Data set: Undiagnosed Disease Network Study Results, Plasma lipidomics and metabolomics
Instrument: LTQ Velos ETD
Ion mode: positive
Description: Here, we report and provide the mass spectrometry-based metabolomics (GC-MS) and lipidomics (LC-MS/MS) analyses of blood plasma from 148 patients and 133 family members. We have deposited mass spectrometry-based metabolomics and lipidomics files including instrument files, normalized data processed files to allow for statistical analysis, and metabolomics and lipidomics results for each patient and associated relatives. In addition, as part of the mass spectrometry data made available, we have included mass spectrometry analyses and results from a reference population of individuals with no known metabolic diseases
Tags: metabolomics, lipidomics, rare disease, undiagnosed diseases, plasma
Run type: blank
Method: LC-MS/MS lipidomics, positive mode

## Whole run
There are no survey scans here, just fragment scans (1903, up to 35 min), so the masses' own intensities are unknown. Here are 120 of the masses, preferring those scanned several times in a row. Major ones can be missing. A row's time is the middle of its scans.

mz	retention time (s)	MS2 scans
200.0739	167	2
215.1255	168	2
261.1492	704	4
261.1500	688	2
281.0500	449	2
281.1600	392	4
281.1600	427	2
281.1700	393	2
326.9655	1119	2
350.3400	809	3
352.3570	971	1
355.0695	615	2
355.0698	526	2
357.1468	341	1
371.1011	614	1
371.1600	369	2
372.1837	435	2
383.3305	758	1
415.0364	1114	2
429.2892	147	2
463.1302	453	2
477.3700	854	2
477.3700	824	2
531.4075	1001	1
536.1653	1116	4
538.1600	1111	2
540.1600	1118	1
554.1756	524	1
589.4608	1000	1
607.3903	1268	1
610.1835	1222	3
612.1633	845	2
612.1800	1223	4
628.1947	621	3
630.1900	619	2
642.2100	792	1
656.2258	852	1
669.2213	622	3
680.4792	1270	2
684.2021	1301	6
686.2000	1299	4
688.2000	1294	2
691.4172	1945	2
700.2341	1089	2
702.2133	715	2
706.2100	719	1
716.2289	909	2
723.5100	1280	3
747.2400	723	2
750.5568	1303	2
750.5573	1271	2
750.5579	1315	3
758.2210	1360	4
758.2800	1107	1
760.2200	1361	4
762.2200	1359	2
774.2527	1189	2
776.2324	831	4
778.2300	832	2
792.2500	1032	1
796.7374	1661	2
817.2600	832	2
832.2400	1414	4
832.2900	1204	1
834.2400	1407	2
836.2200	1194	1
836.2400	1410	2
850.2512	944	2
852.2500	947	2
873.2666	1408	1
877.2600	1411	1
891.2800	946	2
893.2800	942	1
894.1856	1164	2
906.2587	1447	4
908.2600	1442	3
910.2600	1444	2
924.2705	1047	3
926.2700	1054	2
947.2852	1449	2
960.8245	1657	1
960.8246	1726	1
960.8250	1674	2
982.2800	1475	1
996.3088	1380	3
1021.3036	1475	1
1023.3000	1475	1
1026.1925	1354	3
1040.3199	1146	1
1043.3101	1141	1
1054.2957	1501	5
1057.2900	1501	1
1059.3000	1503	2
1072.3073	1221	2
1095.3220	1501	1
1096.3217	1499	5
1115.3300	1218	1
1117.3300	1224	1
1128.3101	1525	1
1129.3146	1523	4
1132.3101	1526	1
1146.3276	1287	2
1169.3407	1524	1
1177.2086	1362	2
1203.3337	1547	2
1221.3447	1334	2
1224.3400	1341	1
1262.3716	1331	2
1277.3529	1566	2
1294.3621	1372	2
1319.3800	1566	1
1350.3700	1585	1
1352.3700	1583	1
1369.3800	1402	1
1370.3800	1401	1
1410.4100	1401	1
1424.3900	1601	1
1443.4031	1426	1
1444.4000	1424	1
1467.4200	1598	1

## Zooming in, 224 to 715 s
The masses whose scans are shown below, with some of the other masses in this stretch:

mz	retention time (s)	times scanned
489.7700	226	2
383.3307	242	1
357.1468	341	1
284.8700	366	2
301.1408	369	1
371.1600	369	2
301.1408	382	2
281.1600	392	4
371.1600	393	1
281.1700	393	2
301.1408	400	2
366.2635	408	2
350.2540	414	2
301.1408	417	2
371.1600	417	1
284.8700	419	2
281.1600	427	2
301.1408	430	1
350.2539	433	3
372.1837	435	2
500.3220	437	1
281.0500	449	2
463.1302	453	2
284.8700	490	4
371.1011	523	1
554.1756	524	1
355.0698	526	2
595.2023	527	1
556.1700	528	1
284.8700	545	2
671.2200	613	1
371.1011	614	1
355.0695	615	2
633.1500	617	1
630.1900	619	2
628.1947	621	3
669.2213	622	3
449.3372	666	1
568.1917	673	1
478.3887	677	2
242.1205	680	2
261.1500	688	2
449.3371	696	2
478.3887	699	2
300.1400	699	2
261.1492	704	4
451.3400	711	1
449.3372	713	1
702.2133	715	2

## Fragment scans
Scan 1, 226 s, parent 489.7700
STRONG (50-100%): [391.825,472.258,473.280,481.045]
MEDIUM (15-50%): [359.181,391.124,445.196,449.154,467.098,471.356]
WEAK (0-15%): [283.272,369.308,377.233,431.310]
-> Likely inorganic or metal-containing ion. This scan alone may not settle the call.

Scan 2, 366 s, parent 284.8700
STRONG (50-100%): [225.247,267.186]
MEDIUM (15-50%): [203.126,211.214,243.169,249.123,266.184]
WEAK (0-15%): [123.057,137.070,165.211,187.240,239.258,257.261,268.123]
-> Likely inorganic or metal-containing ion. This scan alone may not settle the call.

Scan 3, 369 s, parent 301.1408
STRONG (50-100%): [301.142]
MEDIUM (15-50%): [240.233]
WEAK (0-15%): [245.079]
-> The ion is C16H22NaO4+. Another ion of the same compound would help confirm this.

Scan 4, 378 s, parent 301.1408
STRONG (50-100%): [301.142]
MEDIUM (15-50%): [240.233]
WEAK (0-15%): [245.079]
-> The ion is C16H22NaO4+. Another ion of the same compound would help confirm this.

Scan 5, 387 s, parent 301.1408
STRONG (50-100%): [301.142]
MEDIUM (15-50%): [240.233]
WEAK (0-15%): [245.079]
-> The ion is C16H22NaO4+. Another ion of the same compound would help confirm this.

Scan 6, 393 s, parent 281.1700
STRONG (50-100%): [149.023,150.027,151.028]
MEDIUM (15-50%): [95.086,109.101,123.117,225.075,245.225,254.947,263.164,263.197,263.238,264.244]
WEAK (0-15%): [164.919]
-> Small ions: 123.117 C9H15+, 109.101 C8H13+, 95.086 C7H11+.

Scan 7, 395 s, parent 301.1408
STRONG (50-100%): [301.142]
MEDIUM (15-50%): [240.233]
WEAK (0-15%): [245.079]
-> The ion is C16H22NaO4+. Another ion of the same compound would help confirm this.

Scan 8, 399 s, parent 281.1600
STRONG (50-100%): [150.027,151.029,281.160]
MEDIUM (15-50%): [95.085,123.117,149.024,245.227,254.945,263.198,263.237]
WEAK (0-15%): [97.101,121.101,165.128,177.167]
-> Small ions: 121.101 C9H13+, 97.101 C7H13+.

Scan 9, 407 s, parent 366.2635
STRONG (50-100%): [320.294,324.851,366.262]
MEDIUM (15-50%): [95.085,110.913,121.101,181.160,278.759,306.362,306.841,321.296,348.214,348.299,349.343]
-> Tentative composition C21H36NO4+. This scan alone may not settle the call.

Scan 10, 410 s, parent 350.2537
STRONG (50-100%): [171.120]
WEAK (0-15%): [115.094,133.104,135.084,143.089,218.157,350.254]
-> Ranked ion formulas (unconfirmed): C18H40NOS2+, score 0.11.

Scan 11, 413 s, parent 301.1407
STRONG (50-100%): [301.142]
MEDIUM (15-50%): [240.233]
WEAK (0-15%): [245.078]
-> The ion is C16H22NaO4+. Another ion of the same compound would help confirm this.

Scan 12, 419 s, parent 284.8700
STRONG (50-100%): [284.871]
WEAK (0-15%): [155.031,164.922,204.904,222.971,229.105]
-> Likely inorganic or metal-containing ion.

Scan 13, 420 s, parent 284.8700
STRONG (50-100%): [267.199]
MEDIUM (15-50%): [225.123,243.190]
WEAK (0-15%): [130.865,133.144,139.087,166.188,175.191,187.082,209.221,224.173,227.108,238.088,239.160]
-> Likely inorganic or metal-containing ion. This scan alone may not settle the call.

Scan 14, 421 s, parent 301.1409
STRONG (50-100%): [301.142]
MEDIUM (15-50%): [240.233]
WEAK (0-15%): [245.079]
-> The ion is C16H22NaO4+. Another ion of the same compound would help confirm this.

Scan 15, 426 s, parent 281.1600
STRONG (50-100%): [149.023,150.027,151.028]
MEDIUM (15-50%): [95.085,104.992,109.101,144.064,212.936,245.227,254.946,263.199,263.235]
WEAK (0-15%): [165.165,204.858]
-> Small ions: 165.165 C12H21+, 109.101 C8H13+, 95.085 C7H11+.

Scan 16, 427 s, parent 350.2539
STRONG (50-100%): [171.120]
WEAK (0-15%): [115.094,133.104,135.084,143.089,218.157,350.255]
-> Ranked ion formulas (unconfirmed): C18H40NOS2+, score 0.11.

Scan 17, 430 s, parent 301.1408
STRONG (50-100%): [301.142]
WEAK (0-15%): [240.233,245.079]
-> The ion is C16H22NaO4+. Another ion of the same compound would help confirm this.

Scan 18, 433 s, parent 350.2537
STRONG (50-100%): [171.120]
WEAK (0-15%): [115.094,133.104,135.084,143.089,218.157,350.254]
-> Ranked ion formulas (unconfirmed): C18H40NOS2+, score 0.12.

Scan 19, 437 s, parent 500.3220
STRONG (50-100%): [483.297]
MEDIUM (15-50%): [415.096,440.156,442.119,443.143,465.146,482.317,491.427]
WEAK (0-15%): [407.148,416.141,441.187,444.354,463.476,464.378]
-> Tentative composition C27H42N5O4+.

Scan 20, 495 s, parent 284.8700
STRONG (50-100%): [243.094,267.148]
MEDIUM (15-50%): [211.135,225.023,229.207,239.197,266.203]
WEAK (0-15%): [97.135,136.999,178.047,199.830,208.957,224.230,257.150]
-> Likely inorganic or metal-containing ion. This scan alone may not settle the call.

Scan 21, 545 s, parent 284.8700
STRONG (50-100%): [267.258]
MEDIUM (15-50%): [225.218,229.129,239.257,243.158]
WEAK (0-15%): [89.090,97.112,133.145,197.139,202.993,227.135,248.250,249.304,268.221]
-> Likely inorganic or metal-containing ion. This scan alone may not settle the call.

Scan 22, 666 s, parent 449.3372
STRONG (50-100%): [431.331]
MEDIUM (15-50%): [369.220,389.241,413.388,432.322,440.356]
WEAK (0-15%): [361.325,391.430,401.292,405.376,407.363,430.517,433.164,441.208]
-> Tentative composition C26H45N2O4+. Some main peaks are unassigned, so the spectrum may be mixed.

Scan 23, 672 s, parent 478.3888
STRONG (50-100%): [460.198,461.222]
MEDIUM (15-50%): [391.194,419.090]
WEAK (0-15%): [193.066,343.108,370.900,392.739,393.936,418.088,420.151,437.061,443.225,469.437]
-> Tentative composition C29H52NO4+. This scan alone may not settle the call. Some main peaks are unassigned, so the spectrum may be mixed.

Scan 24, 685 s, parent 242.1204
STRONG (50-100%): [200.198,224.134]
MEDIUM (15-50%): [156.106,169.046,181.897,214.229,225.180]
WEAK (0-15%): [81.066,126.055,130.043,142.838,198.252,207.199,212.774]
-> Tentative composition C12H20NO2S+. This scan alone may not settle the call. Some main peaks are unassigned, so the spectrum may be mixed.

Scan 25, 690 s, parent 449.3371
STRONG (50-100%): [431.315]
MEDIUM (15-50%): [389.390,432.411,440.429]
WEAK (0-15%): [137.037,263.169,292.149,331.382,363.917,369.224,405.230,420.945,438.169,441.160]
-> Tentative composition C26H45N2O4+. This scan alone may not settle the call. Some main peaks are unassigned, so the spectrum may be mixed.

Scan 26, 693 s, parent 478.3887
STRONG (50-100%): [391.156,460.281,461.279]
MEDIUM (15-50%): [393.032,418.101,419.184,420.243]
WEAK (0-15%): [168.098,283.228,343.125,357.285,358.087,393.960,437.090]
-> Tentative composition C29H52NO4+. This scan alone may not settle the call. Some main peaks are unassigned, so the spectrum may be mixed.

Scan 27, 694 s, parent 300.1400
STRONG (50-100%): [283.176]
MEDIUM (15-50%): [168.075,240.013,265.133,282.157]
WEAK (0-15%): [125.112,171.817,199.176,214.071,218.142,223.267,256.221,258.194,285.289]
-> Tentative composition C10H18N7O4+. This scan alone may not settle the call. Some main peaks are unassigned, so the spectrum may be mixed.

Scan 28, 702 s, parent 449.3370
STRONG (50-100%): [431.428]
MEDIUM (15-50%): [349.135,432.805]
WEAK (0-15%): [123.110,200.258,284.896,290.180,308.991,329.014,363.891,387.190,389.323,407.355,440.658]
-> The ion is C26H45N2O4+. This scan alone may not settle the call. Some main peaks are unassigned, so the spectrum may be mixed.

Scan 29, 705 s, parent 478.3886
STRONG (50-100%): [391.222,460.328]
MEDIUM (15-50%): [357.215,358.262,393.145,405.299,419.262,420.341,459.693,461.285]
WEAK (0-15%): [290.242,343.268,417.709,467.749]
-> Tentative composition C29H52NO4+. This scan alone may not settle the call. Some main peaks are unassigned, so the spectrum may be mixed.

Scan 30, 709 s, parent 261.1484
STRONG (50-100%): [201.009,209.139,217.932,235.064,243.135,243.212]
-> Tentative composition C16H21O3+. This scan alone may not settle the call.

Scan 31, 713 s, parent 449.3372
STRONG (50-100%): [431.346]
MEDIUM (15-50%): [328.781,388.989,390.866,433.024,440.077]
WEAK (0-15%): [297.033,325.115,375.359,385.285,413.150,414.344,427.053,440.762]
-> Tentative composition C26H45N2O4+. This scan alone may not settle the call. Some main peaks are unassigned, so the spectrum may be mixed.

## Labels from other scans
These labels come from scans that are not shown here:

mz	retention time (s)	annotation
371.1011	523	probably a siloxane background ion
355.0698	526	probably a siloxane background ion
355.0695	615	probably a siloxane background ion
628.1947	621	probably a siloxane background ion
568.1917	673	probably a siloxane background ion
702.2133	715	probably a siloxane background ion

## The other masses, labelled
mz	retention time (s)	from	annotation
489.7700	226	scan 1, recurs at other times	probably an inorganic or metal-containing ion (perhaps background, or a peak's tail)
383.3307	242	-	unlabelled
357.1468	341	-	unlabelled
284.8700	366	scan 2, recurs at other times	probably an inorganic or metal-containing ion (perhaps background, or a peak's tail)
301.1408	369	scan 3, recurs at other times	probably C16H22NaO4+ (perhaps background, or a peak's tail)
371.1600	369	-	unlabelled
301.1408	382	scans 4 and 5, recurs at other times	probably C16H22NaO4+ (perhaps background, or a peak's tail)
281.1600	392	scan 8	unlabelled
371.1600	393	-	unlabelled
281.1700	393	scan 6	unlabelled
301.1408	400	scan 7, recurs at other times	probably C16H22NaO4+ (perhaps background, or a peak's tail)
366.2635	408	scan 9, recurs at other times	tentatively C21H36NO4+ (perhaps background, or a peak's tail)
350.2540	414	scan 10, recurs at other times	unlabelled (perhaps background, or a peak's tail)
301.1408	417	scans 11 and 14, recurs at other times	probably C16H22NaO4+ (perhaps background, or a peak's tail)
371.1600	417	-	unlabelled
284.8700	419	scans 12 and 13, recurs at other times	probably an inorganic or metal-containing ion (perhaps background, or a peak's tail)
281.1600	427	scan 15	unlabelled
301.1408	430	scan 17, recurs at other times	probably C16H22NaO4+ (perhaps background, or a peak's tail)
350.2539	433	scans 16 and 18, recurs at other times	unlabelled (perhaps background, or a peak's tail)
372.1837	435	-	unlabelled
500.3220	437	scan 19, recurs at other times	tentatively C27H42N5O4+ (perhaps background, or a peak's tail)
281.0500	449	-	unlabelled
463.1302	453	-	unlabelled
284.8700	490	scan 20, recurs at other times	probably an inorganic or metal-containing ion (perhaps background, or a peak's tail)
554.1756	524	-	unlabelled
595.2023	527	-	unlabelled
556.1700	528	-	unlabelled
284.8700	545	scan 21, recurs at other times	probably an inorganic or metal-containing ion (perhaps background, or a peak's tail)
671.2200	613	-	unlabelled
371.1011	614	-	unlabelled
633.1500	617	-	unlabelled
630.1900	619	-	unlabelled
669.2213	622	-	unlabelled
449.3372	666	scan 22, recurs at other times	tentatively C26H45N2O4+ (the spectrum may be mixed) (perhaps background, or a peak's tail)
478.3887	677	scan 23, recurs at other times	tentatively C29H52NO4+ (the spectrum may be mixed) (perhaps background, or a peak's tail)
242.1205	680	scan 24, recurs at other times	tentatively C12H20NO2S+ (the spectrum may be mixed) (perhaps background, or a peak's tail)
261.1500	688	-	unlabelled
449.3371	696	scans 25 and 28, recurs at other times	tentatively C26H45N2O4+ (the spectrum may be mixed) (perhaps background, or a peak's tail)
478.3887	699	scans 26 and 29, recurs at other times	tentatively C29H52NO4+ (the spectrum may be mixed) (perhaps background, or a peak's tail)
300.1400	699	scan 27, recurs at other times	tentatively C10H18N7O4+ (the spectrum may be mixed) (perhaps background, or a peak's tail)
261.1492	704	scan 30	tentatively C16H21O3+
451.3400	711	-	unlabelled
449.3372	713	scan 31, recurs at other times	tentatively C26H45N2O4+ (the spectrum may be mixed) (perhaps background, or a peak's tail)